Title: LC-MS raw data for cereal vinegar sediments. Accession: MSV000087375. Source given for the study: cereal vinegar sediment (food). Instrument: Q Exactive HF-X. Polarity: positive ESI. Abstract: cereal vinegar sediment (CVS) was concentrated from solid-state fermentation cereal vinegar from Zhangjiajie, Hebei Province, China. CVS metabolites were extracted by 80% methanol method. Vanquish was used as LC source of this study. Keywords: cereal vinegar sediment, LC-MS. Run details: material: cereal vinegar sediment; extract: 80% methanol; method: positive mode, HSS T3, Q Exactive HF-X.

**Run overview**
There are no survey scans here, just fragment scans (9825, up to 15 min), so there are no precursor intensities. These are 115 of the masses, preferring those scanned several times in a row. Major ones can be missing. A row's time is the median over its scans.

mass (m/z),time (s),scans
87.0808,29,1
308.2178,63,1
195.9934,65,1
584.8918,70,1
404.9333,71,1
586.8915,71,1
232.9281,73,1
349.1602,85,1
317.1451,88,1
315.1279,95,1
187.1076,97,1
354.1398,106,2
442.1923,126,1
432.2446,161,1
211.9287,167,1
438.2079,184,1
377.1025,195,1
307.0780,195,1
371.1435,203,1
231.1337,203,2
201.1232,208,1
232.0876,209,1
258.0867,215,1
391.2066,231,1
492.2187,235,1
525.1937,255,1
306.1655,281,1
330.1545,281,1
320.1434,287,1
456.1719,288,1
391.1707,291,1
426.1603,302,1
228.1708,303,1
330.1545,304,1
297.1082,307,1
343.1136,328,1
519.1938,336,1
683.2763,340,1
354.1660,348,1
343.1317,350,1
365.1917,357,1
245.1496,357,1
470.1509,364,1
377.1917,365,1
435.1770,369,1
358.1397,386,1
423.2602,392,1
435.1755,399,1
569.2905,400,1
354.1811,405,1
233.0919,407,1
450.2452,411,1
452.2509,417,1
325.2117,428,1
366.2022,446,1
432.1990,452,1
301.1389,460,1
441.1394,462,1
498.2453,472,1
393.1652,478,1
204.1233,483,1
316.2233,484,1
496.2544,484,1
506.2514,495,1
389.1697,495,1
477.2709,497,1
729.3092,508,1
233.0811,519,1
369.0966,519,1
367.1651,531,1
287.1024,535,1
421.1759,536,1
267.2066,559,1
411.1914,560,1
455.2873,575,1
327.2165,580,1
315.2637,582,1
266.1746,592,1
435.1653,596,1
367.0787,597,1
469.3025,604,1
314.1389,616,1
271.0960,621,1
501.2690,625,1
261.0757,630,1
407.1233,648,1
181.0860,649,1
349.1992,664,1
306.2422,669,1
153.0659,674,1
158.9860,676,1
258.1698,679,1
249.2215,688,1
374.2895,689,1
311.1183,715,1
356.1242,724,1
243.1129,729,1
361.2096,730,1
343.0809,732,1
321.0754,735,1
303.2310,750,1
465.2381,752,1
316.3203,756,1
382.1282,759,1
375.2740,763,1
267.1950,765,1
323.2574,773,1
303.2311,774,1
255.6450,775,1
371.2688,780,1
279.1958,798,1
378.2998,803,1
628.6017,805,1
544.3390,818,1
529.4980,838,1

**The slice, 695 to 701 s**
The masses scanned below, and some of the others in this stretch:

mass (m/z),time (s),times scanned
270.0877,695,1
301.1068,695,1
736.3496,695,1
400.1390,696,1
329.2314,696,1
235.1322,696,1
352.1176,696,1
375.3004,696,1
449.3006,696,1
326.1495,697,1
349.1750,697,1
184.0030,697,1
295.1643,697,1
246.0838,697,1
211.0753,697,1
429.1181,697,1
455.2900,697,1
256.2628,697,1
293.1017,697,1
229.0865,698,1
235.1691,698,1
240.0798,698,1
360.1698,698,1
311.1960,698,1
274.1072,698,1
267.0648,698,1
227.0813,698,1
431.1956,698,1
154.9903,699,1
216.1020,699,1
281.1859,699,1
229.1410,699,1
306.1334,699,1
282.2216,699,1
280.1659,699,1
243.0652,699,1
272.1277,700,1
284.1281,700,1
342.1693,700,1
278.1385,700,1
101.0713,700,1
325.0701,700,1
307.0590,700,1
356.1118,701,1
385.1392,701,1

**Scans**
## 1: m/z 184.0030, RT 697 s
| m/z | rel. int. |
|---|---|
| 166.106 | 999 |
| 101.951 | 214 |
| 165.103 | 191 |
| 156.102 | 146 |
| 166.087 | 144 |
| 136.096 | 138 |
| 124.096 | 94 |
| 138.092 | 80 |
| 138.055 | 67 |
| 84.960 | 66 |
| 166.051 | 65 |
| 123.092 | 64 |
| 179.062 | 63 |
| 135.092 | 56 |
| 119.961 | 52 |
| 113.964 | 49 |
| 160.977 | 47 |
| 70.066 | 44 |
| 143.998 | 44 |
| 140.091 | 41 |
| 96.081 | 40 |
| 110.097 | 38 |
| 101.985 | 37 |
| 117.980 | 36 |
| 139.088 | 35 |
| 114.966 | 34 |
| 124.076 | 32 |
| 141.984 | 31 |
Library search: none. No formula scored well.

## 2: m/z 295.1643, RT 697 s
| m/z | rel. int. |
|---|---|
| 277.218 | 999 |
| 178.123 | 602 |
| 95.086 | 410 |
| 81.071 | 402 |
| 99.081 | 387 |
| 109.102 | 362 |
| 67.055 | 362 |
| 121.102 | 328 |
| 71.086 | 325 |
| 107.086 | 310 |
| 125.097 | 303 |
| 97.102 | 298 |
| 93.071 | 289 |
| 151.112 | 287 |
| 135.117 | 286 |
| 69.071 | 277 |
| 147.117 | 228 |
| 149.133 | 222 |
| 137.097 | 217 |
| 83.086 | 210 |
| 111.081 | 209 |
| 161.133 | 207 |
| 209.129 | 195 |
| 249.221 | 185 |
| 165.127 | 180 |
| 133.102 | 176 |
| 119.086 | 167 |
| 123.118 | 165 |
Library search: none. No formula scored well. Fragments with one fitting formula: 161.133 C12H17+, 151.112 C10H15O+, 149.133 C11H17+, 147.117 C11H15+, 137.097 C9H13O+, 135.117 C10H15+, 133.102 C10H13+, 125.097 C8H13O+, 123.118 C9H15+, 121.102 C9H13+, 119.086 C9H11+, 111.081 C7H11O+, 109.102 C8H13+, 107.086 C8H11+, 99.081 C6H11O+, 97.102 C7H13+, 95.086 C7H11+, 93.071 C7H9+, 83.086 C6H11+, 81.071 C6H9+, 71.086 C5H11+, 69.071 C5H9+, 67.055 C5H7+.

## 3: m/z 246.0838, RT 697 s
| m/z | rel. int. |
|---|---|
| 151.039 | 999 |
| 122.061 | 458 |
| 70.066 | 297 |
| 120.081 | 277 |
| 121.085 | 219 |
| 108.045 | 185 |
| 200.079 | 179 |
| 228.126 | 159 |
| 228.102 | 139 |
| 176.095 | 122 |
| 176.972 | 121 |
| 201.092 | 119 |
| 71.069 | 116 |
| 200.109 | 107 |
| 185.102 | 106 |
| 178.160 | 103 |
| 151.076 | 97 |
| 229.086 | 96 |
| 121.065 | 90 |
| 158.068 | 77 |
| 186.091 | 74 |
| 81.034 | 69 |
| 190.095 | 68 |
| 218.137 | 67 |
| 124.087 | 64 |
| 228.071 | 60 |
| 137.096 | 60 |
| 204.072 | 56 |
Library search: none. No formula scored well. Precursor loses CH2O2 to 200.079. Fragments with one fitting formula: 124.087 C6H10N3+, 122.061 C7H8NO+, 120.081 C8H10N+, 108.045 C6H6NO+, 81.034 C5H5O+. Commonly read as 120.081 (phenylalanine immonium), though other structures fit.

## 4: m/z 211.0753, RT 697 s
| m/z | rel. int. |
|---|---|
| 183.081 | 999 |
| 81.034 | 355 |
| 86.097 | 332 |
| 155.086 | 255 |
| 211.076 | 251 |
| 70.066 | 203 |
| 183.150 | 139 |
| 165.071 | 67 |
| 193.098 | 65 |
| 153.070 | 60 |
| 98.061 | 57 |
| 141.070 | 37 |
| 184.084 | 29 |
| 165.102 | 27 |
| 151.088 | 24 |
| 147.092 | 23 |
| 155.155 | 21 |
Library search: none. No formula scored well. Precursor loses CO to 183.081. Fragments with one fitting formula: 155.086 C12H11+, 86.097 C5H12N+, 81.034 C5H5O+, 70.066 C4H8N+. Commonly read as 86.097 (leucine or isoleucine immonium), 70.066 (proline immonium), though other structures fit.

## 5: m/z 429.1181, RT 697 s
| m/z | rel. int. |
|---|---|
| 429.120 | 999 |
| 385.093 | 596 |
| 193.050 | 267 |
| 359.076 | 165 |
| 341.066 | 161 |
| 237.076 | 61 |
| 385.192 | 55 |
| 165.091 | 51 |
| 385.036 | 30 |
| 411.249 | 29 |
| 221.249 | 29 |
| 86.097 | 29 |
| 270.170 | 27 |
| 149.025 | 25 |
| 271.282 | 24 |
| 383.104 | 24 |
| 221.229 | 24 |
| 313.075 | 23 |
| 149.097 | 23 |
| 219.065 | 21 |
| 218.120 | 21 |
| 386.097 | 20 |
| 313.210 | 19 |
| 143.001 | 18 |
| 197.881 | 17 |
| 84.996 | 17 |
C22H21O9+; most likely C22H20O9 as [M+H]+. No structure assigned. Likely class: Carboxylic acids and derivatives.
Possible structures for C22H20O9 [M+H]+ (probability): O=C1OCCOCCOC(=O)c2cccc(c2)C(=O)OCCOC(=O)c2cccc1c2 0.27; O=C1OCCOCCOC(=O)c2ccc(cc2)C(=O)OCCOC(=O)c2ccc1cc2 0.27; something else 0.46
Peak formulas, by exact mass: 149.025 C8H5O3+; 165.091 C10H13O2+; 193.050 C10H9O4+; 237.076 C12H13O5+; 341.066 C18H13O7+ (loss of C4H8O2); 385.093 C20H17O8+ (loss of C2H4O); 429.120 C22H21O9+ (precursor)

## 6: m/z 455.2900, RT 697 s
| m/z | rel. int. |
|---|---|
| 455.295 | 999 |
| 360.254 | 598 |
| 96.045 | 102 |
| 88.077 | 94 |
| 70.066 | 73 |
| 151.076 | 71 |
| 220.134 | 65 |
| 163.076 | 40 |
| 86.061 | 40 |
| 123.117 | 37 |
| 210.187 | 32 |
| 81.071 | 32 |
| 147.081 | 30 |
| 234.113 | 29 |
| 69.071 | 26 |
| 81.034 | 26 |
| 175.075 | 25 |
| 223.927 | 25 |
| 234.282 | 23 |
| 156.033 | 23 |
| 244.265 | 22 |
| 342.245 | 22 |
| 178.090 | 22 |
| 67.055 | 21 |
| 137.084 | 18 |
C27H39N2O4+; most likely C27H38N2O4 as [M+H]+. No structure assigned.
Peak formulas, by exact mass: 69.071 C5H9+; 70.066 C4H8N+; 81.034 C5H5O+; 81.071 C6H9+; 86.061 C4H8NO+; 88.077 C4H10NO+; 96.045 C5H6NO+; 123.117 C9H15+; 147.081 C10H11O+; 151.076 C9H11O2+; 163.076 C10H11O2+; 210.187 C13H24NO+; 220.134 C13H18NO2+; 234.113 C13H16NO3+; 360.254 C22H34NO3+ (loss of C5H5NO); 455.295 C27H39N2O4+ (precursor)

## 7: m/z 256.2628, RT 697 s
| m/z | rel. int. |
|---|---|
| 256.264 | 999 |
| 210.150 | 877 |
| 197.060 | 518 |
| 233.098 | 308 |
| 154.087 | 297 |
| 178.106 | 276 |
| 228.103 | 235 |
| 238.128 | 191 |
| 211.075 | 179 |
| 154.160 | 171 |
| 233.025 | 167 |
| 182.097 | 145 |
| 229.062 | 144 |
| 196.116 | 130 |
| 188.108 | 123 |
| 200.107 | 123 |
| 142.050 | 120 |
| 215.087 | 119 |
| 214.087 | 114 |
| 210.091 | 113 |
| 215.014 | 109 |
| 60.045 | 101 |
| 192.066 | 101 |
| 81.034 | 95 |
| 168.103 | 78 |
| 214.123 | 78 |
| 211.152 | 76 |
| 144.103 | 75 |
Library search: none. No formula scored well. Fragments with one fitting formula: 154.160 C10H20N+, 60.045 C2H6NO+.

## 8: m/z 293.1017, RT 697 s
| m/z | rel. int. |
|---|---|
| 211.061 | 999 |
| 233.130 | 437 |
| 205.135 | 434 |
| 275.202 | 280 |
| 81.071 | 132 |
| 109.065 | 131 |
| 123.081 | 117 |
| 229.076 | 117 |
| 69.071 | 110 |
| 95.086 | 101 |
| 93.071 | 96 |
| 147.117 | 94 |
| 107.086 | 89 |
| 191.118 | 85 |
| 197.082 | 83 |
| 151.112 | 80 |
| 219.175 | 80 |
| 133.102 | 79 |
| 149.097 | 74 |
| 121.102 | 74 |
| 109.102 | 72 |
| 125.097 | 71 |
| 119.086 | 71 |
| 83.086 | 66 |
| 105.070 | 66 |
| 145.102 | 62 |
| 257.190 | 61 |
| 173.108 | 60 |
Best ion formula, uncertain: C15H17O6+. This spectrum alone may not be enough to confirm it.
Peak formulas, by exact mass: 69.071 C5H9+; 81.071 C6H9+; 83.086 C6H11+; 93.071 C7H9+; 95.086 C7H11+; 105.070 C8H9+; 107.086 C8H11+; 109.065 C7H9O+; 109.102 C8H13+; 119.086 C9H11+; 121.102 C9H13+; 123.081 C8H11O+; 125.097 C8H13O+; 133.102 C10H13+; 145.102 C11H13+; 147.117 C11H15+; 149.097 C10H13O+; 197.082 C10H13O4+ (loss of C5H4O2); 211.061 C10H11O5+ (loss of C5H6O)

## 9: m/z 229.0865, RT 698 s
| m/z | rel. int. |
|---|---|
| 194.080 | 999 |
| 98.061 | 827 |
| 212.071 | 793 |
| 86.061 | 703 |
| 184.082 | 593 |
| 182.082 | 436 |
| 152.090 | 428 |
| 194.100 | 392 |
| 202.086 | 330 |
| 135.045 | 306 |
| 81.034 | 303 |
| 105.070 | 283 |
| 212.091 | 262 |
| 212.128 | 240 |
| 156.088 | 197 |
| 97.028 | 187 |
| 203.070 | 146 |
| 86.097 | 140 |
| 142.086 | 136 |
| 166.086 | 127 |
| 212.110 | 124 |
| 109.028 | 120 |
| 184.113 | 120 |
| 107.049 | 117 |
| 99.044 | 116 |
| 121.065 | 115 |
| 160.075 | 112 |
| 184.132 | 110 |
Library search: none. No formula scored well. Fragments with one fitting formula: 105.070 C8H9+, 98.061 C5H8NO+, 86.097 C5H12N+, 86.061 C4H8NO+, 81.034 C5H5O+.

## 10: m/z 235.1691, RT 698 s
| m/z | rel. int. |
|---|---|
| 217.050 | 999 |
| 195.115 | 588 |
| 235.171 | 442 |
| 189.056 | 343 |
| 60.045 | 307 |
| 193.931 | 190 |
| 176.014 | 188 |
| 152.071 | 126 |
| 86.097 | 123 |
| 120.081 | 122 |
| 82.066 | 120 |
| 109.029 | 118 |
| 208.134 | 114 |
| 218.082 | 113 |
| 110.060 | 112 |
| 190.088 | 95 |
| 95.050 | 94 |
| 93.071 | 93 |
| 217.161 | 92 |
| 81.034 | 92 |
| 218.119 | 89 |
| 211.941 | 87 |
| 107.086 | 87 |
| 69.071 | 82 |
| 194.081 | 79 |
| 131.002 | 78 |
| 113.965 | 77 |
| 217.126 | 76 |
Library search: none. No formula scored well. Fragments with one fitting formula: 109.029 C6H5O2+, 107.086 C8H11+, 95.050 C6H7O+, 93.071 C7H9+, 86.097 C5H12N+, 81.034 C5H5O+, 69.071 C5H9+.

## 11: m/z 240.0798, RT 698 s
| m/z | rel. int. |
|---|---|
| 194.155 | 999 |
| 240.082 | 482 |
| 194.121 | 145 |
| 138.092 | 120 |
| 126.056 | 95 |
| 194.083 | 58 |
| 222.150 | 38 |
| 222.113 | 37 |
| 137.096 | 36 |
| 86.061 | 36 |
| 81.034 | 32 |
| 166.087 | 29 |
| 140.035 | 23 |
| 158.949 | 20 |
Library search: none. No formula scored well. Fragments with one fitting formula: 138.092 C8H12NO+, 126.056 C6H8NO2+.

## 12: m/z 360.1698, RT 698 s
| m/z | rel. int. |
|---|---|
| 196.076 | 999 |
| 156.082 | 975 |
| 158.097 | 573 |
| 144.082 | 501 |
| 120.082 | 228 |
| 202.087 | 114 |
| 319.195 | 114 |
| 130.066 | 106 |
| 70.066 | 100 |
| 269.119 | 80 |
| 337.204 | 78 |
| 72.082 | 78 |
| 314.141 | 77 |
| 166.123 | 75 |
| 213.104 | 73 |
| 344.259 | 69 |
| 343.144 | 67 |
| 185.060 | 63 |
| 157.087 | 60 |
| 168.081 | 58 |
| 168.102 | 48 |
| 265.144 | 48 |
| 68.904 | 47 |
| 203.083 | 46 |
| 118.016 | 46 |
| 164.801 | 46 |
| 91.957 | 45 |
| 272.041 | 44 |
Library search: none. Formula candidates: C22H22N3O2+, score 0.56. Top candidate: [M+H]+ of C22H21N3O2. Assuming C22H22N3O2+: assigned product ions: 343.144 C22H19N2O2+, 213.104 C13H13N2O+, 203.083 C11H11N2O2+, 202.087 C12H12NO2+, 196.076 C13H10NO+, 185.060 C12H9O2+, 168.102 C9H14NO2+, 168.081 C12H10N+, 166.123 C10H16NO+, 158.097 C11H12N+, 156.082 C11H10N+, 144.082 C10H10N+, 130.066 C9H8N+, 120.082 C8H10N+, 72.082 C4H10N+, 70.066 C4H8N+.

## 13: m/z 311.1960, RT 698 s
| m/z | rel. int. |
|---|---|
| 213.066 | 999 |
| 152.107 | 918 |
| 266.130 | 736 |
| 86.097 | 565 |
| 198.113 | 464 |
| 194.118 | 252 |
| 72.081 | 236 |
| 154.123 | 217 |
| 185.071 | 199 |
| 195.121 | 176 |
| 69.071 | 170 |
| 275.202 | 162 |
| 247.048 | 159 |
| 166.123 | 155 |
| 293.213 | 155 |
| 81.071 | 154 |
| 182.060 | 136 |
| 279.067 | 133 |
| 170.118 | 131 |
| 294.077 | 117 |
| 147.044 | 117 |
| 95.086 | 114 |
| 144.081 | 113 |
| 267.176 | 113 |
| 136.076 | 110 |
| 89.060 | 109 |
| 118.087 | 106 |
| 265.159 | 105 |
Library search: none. No formula scored well. Fragments with one fitting formula: 166.123 C10H16NO+, 152.107 C9H14NO+, 136.076 C8H10NO+, 118.087 C5H12NO2+, 95.086 C7H11+, 89.060 C4H9O2+, 86.097 C5H12N+, 81.071 C6H9+, 72.081 C4H10N+, 69.071 C5H9+. Commonly read as 86.097 (leucine or isoleucine immonium), though other structures fit.

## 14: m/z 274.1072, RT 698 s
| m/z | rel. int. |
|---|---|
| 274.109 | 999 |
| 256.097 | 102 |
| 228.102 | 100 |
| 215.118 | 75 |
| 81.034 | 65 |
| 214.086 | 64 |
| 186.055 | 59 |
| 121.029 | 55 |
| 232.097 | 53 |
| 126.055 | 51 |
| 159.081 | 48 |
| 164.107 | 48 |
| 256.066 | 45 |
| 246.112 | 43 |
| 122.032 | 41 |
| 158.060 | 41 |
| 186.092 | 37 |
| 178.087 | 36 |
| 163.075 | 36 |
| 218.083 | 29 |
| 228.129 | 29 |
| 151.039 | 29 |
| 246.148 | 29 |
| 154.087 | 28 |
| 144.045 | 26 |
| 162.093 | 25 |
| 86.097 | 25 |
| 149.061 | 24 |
The ion is C15H16NO4+.
Peak formulas, by exact mass: 81.034 C5H5O+; 121.029 C7H5O2+; 126.055 C6H8NO2+; 144.045 C9H6NO+; 149.061 C9H9O2+; 151.039 C8H7O3+; 154.087 C8H12NO2+; 158.060 C10H8NO+; 159.081 C11H11O+; 163.075 C10H11O2+; 178.087 C10H12NO2+ (loss of C5H4O2); 186.055 C11H8NO2+ (loss of C4H8O2); 186.092 C12H12NO+ (loss of C3H4O3); 218.083 C12H12NO3+ (loss of C3H4O); 228.102 C14H14NO2+ (loss of CH2O2); 232.097 C13H14NO3+ (loss of C2H2O); 256.097 C15H14NO3+ (loss of H2O); 274.109 C15H16NO4+ (precursor)

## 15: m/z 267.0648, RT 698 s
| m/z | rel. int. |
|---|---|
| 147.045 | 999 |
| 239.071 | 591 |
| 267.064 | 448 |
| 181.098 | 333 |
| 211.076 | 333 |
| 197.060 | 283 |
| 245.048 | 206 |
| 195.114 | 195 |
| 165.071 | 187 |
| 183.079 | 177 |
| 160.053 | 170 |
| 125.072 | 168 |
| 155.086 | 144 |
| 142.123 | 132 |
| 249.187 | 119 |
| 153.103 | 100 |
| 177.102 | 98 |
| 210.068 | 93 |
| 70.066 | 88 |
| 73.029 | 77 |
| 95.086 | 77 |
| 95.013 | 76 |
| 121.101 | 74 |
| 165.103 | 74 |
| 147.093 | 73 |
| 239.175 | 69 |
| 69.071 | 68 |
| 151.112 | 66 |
Best ion formula, uncertain: C16H11O4+.
Peak formulas, by exact mass: 95.013 C5H3O2+; 147.045 C9H7O2+; 160.053 C10H8O2+•; 165.071 C13H9+; 197.060 C13H9O2+ (loss of C3H2O2); 211.076 C14H11O2+ (loss of C2O2); 239.071 C15H11O3+ (loss of CO); 267.064 C16H11O4+ (precursor)

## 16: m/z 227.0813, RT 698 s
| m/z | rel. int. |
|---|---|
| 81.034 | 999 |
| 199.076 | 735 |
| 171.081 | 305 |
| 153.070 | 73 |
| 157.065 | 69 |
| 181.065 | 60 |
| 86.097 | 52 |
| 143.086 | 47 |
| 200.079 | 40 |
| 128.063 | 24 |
C13H11N2O2+; most likely C13H10N2O2 as [M+H]+. No structure assigned.
Peak formulas, by exact mass: 81.034 C5H5O+; 143.086 C11H11+ (loss of C2N2O2); 153.070 C12H9+ (loss of CH2N2O2); 157.065 C11H9O+ (loss of C2H2N2O); 171.081 C12H11O+ (loss of CN2O)

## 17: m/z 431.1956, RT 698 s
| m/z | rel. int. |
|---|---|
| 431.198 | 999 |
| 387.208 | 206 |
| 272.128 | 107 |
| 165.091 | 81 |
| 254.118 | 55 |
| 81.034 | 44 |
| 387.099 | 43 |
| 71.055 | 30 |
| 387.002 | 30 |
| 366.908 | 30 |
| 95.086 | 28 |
Best ion formula, uncertain: C26H27N2O4+. Another ion of the same compound would help confirm this.
Peak formulas, by exact mass: 81.034 C5H5O+; 95.086 C7H11+; 165.091 C10H13O2+; 254.118 C16H16NO2+; 272.128 C16H18NO3+; 387.208 C25H27N2O2+ (loss of CO2); 431.198 C26H27N2O4+ (precursor)

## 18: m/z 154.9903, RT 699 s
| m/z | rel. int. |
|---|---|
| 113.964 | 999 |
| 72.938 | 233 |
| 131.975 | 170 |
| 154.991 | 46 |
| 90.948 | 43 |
Reads as inorganic or metal-containing ion.

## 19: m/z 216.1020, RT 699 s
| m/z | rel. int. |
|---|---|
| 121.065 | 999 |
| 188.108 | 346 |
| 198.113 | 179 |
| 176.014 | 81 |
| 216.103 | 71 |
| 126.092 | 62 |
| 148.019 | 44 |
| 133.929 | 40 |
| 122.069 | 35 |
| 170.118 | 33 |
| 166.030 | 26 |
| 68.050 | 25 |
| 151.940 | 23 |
C13H14NO2+; most likely C13H13NO2 as [M+H]+. No structure assigned.
Possible structures for C13H13NO2 [M+H]+ (probability): O=Cc1cccn1CCc1ccc(O)cc1 (in silico) 0.21; something else 0.79
Peak formulas, by exact mass: 121.065 C8H9O+ (loss of C5H5NO); 188.108 C12H14NO+ (loss of CO); 216.103 C13H14NO2+ (precursor)

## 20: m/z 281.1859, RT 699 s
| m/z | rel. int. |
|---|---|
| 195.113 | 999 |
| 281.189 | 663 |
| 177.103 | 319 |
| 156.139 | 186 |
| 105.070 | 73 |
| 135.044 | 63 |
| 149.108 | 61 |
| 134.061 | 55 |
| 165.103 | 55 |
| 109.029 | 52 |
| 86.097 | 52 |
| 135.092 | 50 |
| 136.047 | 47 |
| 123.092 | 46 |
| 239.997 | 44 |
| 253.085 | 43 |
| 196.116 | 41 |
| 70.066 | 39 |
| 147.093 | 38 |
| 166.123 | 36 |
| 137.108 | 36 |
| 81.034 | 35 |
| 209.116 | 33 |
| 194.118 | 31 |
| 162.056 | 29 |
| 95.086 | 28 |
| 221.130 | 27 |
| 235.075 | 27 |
The ion is C15H25N2O3+.
Peak formulas, by exact mass: 86.097 C5H12N+; 105.070 C8H9+; 109.029 C6H5O2+; 123.092 C7H11N2+; 134.061 C8H8NO+; 135.044 C8H7O2+; 135.092 C8H11N2+; 149.108 C9H13N2+; 156.139 C9H18NO+; 165.103 C9H13N2O+; 177.103 C10H13N2O+; 195.113 C10H15N2O2+ (loss of C5H10O); 281.189 C15H25N2O3+ (precursor)

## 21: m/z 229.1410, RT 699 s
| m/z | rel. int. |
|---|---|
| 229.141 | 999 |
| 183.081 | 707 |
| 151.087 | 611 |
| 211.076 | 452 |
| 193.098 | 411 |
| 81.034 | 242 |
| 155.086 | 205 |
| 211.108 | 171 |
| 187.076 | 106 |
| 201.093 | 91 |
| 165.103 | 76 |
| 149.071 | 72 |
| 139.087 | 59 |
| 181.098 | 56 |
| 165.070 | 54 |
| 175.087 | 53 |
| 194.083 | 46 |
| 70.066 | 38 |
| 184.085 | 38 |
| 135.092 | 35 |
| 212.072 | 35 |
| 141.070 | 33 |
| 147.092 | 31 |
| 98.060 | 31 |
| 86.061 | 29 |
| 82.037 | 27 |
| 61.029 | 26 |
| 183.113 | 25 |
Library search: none. No formula scored well.

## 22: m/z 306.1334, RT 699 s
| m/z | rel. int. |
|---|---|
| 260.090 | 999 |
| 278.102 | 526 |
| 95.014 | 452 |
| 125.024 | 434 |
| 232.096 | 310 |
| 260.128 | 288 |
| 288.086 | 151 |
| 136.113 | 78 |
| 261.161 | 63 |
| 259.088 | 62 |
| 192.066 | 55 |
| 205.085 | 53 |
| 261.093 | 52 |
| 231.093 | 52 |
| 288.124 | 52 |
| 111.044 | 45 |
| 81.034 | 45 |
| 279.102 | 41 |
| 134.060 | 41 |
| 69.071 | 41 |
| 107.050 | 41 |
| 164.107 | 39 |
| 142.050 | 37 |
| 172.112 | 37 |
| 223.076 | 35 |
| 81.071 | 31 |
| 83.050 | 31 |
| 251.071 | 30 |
C16H20NO5+; most likely C16H19NO5 as [M+H]+. No structure assigned.

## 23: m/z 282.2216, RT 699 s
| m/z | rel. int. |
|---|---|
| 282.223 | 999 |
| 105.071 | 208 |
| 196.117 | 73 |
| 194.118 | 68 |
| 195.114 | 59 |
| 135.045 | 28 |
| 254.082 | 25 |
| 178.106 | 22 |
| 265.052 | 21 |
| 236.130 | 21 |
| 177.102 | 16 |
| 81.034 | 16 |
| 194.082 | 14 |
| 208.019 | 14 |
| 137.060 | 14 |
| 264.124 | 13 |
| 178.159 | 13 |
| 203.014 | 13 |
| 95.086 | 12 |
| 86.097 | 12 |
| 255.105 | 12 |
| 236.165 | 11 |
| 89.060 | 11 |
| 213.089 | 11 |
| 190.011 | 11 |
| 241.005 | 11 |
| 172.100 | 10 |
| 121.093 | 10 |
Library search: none. No formula scored well. Fragments with one fitting formula: 105.071 C8H9+, 95.086 C7H11+, 86.097 C5H12N+, 81.034 C5H5O+.

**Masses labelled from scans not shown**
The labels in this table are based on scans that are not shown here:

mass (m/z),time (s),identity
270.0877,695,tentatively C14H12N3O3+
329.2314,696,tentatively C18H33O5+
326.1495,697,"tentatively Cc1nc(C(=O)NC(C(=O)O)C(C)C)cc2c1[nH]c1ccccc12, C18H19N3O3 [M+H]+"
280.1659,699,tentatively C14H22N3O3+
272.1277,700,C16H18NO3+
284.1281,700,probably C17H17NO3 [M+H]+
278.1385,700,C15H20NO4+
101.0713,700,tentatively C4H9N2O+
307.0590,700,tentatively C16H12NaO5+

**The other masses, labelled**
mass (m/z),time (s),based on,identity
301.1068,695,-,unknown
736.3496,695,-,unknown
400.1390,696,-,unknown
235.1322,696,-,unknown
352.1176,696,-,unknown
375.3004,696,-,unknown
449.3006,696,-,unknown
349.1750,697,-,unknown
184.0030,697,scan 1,unknown
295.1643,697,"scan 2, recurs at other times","unknown (perhaps background, or a peak's tail)"
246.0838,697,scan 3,unknown
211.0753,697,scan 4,unknown
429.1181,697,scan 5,probably C22H20O9 [M+H]+
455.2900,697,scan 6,probably C27H38N2O4 [M+H]+
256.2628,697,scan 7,unknown
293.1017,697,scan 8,tentatively C15H17O6+
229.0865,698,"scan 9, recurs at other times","unknown (perhaps background, or a peak's tail)"
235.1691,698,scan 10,unknown
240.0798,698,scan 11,unknown
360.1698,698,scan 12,unknown
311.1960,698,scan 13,unknown
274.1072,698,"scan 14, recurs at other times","C15H16NO4+ (perhaps background, or a peak's tail)"
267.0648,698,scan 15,tentatively C16H11O4+
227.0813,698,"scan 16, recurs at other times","probably C13H10N2O2 [M+H]+ (perhaps background, or a peak's tail)"
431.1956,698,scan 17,tentatively C26H27N2O4+
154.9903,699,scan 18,probably an inorganic or metal-containing ion
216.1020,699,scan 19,probably C13H13NO2 [M+H]+
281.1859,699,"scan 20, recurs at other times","C15H25N2O3+ (perhaps background, or a peak's tail)"
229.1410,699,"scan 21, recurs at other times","unknown (perhaps background, or a peak's tail)"
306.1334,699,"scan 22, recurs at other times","probably C16H19NO5 [M+H]+ (perhaps background, or a peak's tail)"
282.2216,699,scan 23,unknown
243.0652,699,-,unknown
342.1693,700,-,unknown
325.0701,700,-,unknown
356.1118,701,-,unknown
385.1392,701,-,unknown